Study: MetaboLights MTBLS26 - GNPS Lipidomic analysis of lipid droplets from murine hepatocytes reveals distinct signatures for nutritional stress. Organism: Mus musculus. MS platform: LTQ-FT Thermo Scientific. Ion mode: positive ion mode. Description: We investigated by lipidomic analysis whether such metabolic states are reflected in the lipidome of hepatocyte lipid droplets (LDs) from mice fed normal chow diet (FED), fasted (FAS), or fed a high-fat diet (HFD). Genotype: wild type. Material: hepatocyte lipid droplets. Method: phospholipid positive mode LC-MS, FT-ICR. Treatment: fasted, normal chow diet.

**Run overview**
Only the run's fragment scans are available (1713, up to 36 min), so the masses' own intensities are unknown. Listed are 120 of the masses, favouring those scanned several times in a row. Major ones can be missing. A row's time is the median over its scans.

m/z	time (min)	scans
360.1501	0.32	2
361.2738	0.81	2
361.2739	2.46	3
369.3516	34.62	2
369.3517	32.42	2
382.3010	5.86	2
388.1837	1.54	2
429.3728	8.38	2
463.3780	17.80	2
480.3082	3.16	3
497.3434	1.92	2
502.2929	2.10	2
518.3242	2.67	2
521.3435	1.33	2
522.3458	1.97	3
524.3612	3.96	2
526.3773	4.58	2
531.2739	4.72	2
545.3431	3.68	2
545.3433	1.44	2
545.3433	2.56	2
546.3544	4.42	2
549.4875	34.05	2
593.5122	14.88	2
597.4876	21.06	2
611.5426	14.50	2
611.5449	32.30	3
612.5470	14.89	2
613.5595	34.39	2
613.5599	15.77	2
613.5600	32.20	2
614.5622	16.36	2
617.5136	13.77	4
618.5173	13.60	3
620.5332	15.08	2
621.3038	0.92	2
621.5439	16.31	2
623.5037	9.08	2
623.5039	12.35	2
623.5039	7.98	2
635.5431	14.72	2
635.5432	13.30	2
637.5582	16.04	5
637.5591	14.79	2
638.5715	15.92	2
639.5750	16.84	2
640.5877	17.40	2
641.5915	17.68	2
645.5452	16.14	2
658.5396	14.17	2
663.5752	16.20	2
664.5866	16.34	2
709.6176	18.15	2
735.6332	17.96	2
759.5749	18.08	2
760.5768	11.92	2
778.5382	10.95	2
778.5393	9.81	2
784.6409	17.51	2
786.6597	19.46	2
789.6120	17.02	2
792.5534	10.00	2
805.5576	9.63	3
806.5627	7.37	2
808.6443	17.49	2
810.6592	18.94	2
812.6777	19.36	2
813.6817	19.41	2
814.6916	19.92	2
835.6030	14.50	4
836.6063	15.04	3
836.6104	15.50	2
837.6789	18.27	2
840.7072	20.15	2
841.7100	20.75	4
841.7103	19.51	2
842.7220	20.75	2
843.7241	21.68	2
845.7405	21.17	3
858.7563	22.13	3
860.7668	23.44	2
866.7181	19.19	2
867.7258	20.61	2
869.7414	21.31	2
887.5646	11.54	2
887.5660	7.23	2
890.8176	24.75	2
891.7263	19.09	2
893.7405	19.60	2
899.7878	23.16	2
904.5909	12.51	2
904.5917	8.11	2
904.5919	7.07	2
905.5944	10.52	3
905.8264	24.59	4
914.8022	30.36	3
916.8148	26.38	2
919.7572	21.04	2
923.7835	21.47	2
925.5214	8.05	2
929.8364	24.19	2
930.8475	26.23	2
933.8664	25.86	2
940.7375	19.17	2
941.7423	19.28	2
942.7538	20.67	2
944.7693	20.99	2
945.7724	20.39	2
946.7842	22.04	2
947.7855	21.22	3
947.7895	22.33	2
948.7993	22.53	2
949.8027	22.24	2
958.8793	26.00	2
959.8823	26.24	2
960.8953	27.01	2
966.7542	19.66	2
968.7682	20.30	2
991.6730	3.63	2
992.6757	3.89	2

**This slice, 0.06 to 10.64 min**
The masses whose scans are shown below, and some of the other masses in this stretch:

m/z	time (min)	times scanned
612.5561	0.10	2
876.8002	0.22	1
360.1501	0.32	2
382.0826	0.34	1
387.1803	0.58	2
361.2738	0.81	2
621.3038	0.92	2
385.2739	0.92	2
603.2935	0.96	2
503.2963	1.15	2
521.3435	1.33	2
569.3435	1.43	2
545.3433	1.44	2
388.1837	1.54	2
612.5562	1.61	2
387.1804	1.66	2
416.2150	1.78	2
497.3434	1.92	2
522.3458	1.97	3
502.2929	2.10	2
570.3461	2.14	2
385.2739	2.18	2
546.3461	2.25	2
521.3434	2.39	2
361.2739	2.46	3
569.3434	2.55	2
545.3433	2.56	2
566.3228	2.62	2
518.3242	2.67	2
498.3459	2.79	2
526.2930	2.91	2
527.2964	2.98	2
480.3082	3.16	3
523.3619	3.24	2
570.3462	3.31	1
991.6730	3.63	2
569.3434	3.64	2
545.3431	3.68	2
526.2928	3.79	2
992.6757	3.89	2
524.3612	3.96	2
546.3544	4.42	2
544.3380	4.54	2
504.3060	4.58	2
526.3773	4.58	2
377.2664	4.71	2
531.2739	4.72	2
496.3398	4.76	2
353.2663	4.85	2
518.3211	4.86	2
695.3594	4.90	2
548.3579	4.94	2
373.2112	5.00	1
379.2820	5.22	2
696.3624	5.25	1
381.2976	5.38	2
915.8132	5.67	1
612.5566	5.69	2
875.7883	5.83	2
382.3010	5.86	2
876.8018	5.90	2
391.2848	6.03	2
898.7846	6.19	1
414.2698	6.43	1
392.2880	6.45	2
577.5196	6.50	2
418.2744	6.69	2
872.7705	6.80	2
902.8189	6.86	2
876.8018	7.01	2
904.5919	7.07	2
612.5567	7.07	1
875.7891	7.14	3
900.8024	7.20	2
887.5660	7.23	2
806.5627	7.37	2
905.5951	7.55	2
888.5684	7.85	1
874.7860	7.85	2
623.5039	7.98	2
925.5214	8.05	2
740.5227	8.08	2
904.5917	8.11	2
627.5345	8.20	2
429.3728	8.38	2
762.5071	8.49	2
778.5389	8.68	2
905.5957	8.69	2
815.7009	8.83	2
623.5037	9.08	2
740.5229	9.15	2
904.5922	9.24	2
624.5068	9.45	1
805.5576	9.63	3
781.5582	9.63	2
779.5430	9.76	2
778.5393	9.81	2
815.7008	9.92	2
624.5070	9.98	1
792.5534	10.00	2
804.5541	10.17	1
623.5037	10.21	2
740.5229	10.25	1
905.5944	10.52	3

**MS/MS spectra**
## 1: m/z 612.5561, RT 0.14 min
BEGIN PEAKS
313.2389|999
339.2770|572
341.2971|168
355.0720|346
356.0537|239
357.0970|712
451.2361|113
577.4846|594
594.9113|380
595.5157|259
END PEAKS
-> Best ion formula, uncertain: C37H74NO5+. Much of the strong signal is not assigned to this ion.

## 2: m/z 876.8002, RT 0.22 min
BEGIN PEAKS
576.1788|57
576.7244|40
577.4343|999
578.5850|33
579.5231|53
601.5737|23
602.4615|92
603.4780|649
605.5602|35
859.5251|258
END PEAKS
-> Best ion formula, uncertain: C55H106NO6+. A better scan would help confirm this. Much of the strong signal is not assigned to this ion.

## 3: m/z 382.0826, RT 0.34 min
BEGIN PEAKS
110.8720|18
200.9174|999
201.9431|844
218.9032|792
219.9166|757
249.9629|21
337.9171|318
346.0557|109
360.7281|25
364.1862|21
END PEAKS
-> Likely inorganic or metal-containing ion.

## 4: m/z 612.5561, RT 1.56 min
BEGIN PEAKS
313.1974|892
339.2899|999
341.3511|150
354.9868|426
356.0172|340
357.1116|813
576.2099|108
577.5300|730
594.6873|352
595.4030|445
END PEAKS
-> Best ion formula, uncertain: C37H74NO5+.

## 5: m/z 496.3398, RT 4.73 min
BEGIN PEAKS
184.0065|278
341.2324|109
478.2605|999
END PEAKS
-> Best ion formula, uncertain: C24H51NO7P+. Much of the strong signal is not assigned to this ion.

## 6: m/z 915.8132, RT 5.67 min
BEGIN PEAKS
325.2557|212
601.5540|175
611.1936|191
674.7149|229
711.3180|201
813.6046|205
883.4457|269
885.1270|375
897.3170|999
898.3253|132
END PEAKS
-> Best ion formula, uncertain: C57H107N2O6+. This ion alone may not settle the call. Much of the strong signal is not assigned to this ion.

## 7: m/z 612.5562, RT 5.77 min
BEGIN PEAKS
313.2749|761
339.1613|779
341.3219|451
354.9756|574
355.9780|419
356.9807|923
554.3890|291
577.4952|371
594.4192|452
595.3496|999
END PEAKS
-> Best ion formula, uncertain: C37H74NO5+. Much of the strong signal is not assigned to this ion.

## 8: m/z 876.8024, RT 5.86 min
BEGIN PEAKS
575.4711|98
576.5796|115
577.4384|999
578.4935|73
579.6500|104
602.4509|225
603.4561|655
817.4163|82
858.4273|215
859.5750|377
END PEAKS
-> Best ion formula, uncertain: C55H106NO6+. A better scan would help confirm this. Much of the strong signal is not assigned to this ion.

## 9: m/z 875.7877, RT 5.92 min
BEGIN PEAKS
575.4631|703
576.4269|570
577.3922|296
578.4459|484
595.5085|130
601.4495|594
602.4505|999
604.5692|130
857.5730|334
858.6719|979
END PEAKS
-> Best ion formula, uncertain: C55H104NO6+. What was isolated is the M+1 isotope of that ion.

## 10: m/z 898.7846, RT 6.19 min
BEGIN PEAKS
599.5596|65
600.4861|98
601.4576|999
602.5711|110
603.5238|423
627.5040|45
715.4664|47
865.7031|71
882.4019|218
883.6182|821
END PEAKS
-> Best ion formula, uncertain: C57H104NO6+. Much of the strong signal is not assigned to this ion.

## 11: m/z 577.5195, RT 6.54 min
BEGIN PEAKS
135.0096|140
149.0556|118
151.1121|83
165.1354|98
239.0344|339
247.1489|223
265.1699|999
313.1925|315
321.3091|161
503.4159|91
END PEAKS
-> Best ion formula, uncertain: C37H69O4+. Much of the strong signal is not assigned to this ion.

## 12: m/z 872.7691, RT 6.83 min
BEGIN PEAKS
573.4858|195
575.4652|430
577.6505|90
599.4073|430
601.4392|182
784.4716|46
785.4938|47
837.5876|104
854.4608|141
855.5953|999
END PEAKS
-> Best ion formula, uncertain: C55H102NO6+. Much of the strong signal is not assigned to this ion.

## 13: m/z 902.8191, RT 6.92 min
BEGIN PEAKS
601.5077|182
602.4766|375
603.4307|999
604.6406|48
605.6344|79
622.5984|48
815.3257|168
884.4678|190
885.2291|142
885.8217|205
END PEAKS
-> Best ion formula, uncertain: C57H108NO6+. Much of the strong signal is not assigned to this ion.

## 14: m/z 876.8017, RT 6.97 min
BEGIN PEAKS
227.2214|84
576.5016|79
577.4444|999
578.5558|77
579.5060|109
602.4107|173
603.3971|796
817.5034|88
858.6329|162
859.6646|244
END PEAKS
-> Best ion formula, uncertain: C55H106NO6+. Much of the strong signal is not assigned to this ion.

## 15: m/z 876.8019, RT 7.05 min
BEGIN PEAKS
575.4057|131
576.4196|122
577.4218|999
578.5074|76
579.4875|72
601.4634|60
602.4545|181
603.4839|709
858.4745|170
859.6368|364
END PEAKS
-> Best ion formula, uncertain: C55H106NO6+. A better scan would help confirm this. Much of the strong signal is not assigned to this ion.

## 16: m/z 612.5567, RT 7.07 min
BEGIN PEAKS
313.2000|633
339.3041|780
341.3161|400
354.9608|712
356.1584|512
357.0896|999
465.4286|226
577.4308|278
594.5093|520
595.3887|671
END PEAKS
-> Best ion formula, uncertain: C37H74NO5+. Much of the strong signal is not assigned to this ion.

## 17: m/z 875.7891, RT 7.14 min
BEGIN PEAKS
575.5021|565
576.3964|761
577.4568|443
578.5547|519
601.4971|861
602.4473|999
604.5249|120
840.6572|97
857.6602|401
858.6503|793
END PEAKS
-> Best ion formula, uncertain: C55H104NO6+. What was isolated is the M+1 isotope of that ion.

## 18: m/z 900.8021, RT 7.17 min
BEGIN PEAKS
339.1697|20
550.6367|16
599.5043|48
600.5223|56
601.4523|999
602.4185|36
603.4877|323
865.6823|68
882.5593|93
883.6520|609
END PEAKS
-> Best ion formula, uncertain: C57H106NO6+. Much of the strong signal is not assigned to this ion.

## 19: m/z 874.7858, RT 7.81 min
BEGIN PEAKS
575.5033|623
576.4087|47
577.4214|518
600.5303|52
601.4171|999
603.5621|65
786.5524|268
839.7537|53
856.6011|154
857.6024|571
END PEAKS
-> Best ion formula, uncertain: C55H104NO6+. Much of the strong signal is not assigned to this ion.

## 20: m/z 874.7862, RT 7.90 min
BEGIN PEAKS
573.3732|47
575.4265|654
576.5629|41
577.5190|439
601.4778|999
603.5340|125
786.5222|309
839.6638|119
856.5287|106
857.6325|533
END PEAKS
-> Best ion formula, uncertain: C55H104NO6+. Much of the strong signal is not assigned to this ion.

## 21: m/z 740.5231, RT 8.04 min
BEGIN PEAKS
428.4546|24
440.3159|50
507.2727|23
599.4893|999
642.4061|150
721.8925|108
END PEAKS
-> Best ion formula, uncertain: C41H75NO8P+.

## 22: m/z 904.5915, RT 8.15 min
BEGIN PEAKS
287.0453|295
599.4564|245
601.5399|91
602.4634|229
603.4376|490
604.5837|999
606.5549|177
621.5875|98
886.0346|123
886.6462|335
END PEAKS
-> Best ion formula, uncertain: C47H87NO13P+.
Fragment ions:
- 287.0453 C15H12O4P+
- 599.4564 C34H63O8+
- 601.5399 C36H73O6+
- 602.4634 C33H64NO8+
- 603.4376 C33H64O7P+
- 621.5875 C40H77O4+

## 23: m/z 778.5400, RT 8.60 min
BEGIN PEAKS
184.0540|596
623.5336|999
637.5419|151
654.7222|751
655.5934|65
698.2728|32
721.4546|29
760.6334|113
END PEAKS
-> Best ion formula, uncertain: C44H77NO8P+.

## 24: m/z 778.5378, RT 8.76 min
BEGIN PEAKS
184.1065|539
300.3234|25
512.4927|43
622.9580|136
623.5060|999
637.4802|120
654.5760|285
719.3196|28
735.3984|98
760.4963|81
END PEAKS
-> Best ion formula, uncertain: C44H77NO8P+.
Candidates for C44H76NO8P [M+H]+, with the chance of each:
- CCC=CCC=CCC=CCC=CCC=CCC=CCCC(=O)OC(COC(=O)CCCCCCCCCCCCCCC)COP(=O)(O)OCCNC, p=0.22
- none of these, p=0.78

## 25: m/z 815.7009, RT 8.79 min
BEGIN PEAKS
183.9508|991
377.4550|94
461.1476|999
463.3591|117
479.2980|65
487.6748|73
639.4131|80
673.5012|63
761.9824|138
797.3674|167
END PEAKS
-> Best ion formula, uncertain: C47H96N2O6P+. A better scan would help confirm this. Much of the strong signal is not assigned to this ion.

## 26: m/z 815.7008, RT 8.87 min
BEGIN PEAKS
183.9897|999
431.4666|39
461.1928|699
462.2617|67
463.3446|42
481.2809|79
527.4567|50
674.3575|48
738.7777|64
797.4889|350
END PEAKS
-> Best ion formula, uncertain: C47H96N2O6P+. A better scan would help confirm this. Much of the strong signal is not assigned to this ion.

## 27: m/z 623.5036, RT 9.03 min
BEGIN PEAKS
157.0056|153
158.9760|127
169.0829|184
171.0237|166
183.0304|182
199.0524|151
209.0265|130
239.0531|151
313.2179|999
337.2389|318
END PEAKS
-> Best ion formula, uncertain: C41H67O4+.
Fragment ions:
- 313.2179 C21H29O2+
- 337.2389 C20H33O4+

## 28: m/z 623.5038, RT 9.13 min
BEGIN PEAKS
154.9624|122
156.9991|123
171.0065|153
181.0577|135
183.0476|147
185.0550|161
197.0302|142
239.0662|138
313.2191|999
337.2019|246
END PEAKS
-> Best ion formula, uncertain: C41H67O4+. A better scan would help confirm this. Much of the strong signal is not assigned to this ion.

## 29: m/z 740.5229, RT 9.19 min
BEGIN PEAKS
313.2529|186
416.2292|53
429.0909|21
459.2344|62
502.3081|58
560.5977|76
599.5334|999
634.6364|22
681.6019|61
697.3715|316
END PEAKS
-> Tentatively the lipid PA 38:5 (C41H71O8P, [M+NH4]+).
Fragment ions:
- 313.2529 C22H33O+

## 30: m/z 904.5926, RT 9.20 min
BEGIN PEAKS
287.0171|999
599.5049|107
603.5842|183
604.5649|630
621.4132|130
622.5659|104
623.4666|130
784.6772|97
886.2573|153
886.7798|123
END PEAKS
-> Best ion formula, uncertain: C47H87NO13P+.
Fragment ions:
- 599.5049 C39H67O4+
- 604.5649 C39H74NO3+
- 621.4132 C32H62O9P+
- 623.4666 C33H68O8P+

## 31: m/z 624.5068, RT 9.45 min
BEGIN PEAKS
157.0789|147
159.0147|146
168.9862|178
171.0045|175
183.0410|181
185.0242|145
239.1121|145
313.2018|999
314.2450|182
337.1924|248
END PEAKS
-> Best ion formula, uncertain: C41H67O4+. What was isolated is the M+1 isotope of that ion.

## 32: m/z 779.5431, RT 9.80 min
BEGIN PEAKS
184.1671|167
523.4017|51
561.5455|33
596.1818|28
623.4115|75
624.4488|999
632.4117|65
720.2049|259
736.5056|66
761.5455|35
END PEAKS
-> Best ion formula, uncertain: C44H77NO8P+. What was isolated is the M+1 isotope of that ion.

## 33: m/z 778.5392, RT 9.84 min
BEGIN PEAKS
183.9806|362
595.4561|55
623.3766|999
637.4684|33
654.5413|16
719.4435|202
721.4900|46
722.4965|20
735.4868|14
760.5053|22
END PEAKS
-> Best ion formula, uncertain: C44H77NO8P+. A better scan would help confirm this.
Fragment ions:
- 623.3766 C34H56O8P+

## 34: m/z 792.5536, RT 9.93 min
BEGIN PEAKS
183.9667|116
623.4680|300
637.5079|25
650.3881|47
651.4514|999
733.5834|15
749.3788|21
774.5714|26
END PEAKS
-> Best ion formula, uncertain: C45H79NO8P+. A better scan would help confirm this. Much of the strong signal is not assigned to this ion.

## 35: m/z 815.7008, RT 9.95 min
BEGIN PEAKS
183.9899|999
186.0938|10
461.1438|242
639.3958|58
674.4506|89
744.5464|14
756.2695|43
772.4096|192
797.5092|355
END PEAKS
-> Best ion formula, uncertain: C47H96N2O6P+. Much of the strong signal is not assigned to this ion.

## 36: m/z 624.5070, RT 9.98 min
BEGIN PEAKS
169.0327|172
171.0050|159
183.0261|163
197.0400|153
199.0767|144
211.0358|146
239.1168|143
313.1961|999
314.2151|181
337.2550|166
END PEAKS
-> Best ion formula, uncertain: C41H67O4+. What was isolated is the M+1 isotope of that ion.

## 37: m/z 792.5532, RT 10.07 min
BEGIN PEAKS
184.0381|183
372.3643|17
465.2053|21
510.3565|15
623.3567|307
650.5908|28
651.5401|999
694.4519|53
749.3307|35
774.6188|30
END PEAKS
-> Ion C45H79NO8P+, likely [M+H]+ of C45H78NO8P; structure open.
Fragment ions:
- 651.5401 C43H71O4+

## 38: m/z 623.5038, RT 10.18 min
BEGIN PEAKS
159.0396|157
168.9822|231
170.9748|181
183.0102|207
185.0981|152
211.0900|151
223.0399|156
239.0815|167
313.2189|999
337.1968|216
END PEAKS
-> Best ion formula, uncertain: C41H67O4+. A better scan would help confirm this. Much of the strong signal is not assigned to this ion.

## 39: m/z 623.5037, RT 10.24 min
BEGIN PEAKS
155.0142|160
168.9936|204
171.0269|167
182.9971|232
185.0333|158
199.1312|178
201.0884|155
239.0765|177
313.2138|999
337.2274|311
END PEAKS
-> Best ion formula, uncertain: C41H67O4+. A better scan would help confirm this. Much of the strong signal is not assigned to this ion.

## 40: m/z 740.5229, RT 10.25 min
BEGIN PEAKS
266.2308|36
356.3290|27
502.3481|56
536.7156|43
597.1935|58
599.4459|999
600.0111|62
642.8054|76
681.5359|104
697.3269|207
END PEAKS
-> Best ion formula, uncertain: C41H75NO8P+.

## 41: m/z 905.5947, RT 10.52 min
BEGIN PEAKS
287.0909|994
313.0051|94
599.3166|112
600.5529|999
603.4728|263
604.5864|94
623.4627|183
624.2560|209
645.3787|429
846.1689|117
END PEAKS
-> Best ion formula, uncertain: C47H87NO13P+. What was isolated is the M+1 isotope of that ion.

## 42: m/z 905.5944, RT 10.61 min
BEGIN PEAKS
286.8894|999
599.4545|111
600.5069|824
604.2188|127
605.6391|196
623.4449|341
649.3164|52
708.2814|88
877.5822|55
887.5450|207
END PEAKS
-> Best ion formula, uncertain: C47H87NO13P+. What was isolated is the M+1 isotope of that ion.

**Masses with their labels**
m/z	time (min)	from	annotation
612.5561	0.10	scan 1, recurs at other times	tentatively C37H74NO5+ (the spectrum may be mixed) (perhaps background, or a peak's tail)
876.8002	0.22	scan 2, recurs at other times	tentatively C55H106NO6+ (the spectrum may be mixed) (perhaps background, or a peak's tail)
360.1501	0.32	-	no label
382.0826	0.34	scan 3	probably an inorganic or metal-containing ion
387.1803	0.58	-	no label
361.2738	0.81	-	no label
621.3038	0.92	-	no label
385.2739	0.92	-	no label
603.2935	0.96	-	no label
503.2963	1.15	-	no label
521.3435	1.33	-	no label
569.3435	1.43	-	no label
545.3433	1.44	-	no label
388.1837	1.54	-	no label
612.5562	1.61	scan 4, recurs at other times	tentatively C37H74NO5+ (perhaps background, or a peak's tail)
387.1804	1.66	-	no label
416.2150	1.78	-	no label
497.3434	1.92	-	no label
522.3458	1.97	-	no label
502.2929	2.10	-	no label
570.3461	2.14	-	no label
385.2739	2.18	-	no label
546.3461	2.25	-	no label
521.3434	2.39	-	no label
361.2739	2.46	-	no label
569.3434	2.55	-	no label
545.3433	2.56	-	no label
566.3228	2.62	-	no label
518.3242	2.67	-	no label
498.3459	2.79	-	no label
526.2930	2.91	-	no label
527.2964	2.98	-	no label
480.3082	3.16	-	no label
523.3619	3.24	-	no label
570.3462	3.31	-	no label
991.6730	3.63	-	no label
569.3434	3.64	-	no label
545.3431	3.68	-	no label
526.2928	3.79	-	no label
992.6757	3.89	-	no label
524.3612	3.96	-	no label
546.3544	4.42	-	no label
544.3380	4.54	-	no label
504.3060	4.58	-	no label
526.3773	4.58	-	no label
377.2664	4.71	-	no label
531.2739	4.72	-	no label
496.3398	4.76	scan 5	tentatively C24H51NO7P+ (the spectrum may be mixed)
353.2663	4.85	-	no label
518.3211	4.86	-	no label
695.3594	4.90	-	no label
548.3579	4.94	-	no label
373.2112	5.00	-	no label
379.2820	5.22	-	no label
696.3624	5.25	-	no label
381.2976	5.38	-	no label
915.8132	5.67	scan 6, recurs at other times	tentatively C57H107N2O6+ (the spectrum may be mixed) (perhaps background, or a peak's tail)
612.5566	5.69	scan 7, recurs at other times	tentatively C37H74NO5+ (the spectrum may be mixed) (perhaps background, or a peak's tail)
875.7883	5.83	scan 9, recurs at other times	perhaps an isotope peak of C55H104NO6+ (perhaps background, or a peak's tail)
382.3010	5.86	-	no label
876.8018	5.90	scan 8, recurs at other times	tentatively C55H106NO6+ (the spectrum may be mixed) (perhaps background, or a peak's tail)
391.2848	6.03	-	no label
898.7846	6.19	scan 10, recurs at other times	tentatively C57H104NO6+ (the spectrum may be mixed) (perhaps background, or a peak's tail)
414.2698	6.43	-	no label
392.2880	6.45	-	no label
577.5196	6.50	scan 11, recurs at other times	tentatively C37H69O4+ (the spectrum may be mixed) (perhaps background, or a peak's tail)
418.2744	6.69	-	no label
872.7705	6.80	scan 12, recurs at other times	tentatively C55H102NO6+ (the spectrum may be mixed) (perhaps background, or a peak's tail)
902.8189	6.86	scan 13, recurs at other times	tentatively C57H108NO6+ (the spectrum may be mixed) (perhaps background, or a peak's tail)
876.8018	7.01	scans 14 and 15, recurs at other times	tentatively C55H106NO6+ (the spectrum may be mixed) (perhaps background, or a peak's tail)
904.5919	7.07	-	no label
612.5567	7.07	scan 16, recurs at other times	tentatively C37H74NO5+ (the spectrum may be mixed) (perhaps background, or a peak's tail)
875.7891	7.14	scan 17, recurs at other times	perhaps an isotope peak of C55H104NO6+ (perhaps background, or a peak's tail)
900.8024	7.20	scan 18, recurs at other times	tentatively C57H106NO6+ (the spectrum may be mixed) (perhaps background, or a peak's tail)
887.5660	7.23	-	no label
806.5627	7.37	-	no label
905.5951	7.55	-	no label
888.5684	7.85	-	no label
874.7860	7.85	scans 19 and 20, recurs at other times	tentatively C55H104NO6+ (the spectrum may be mixed) (perhaps background, or a peak's tail)
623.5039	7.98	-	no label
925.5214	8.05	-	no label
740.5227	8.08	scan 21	tentatively C41H75NO8P+
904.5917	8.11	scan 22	tentatively C47H87NO13P+
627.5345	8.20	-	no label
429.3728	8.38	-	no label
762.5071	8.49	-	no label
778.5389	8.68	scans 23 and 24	tentatively C44H77NO8P+
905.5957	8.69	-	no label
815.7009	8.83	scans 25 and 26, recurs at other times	tentatively C47H96N2O6P+ (the spectrum may be mixed) (perhaps background, or a peak's tail)
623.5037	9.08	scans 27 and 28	tentatively C41H67O4+
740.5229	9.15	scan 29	tentatively PA 38:5, C41H71O8P [M+NH4]+
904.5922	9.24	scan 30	tentatively C47H87NO13P+
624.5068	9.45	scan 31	perhaps an isotope peak of C41H67O4+
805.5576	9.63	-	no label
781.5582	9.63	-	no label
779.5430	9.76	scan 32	perhaps an isotope peak of C44H77NO8P+
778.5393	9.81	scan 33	tentatively C44H77NO8P+
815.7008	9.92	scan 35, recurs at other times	tentatively C47H96N2O6P+ (the spectrum may be mixed) (perhaps background, or a peak's tail)
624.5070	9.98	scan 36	perhaps an isotope peak of C41H67O4+
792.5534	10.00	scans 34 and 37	probably C45H78NO8P [M+H]+
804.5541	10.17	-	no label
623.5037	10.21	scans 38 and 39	tentatively C41H67O4+ (the spectrum may be mixed)
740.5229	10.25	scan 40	tentatively C41H75NO8P+
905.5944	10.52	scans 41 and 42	perhaps an isotope peak of C47H87NO13P+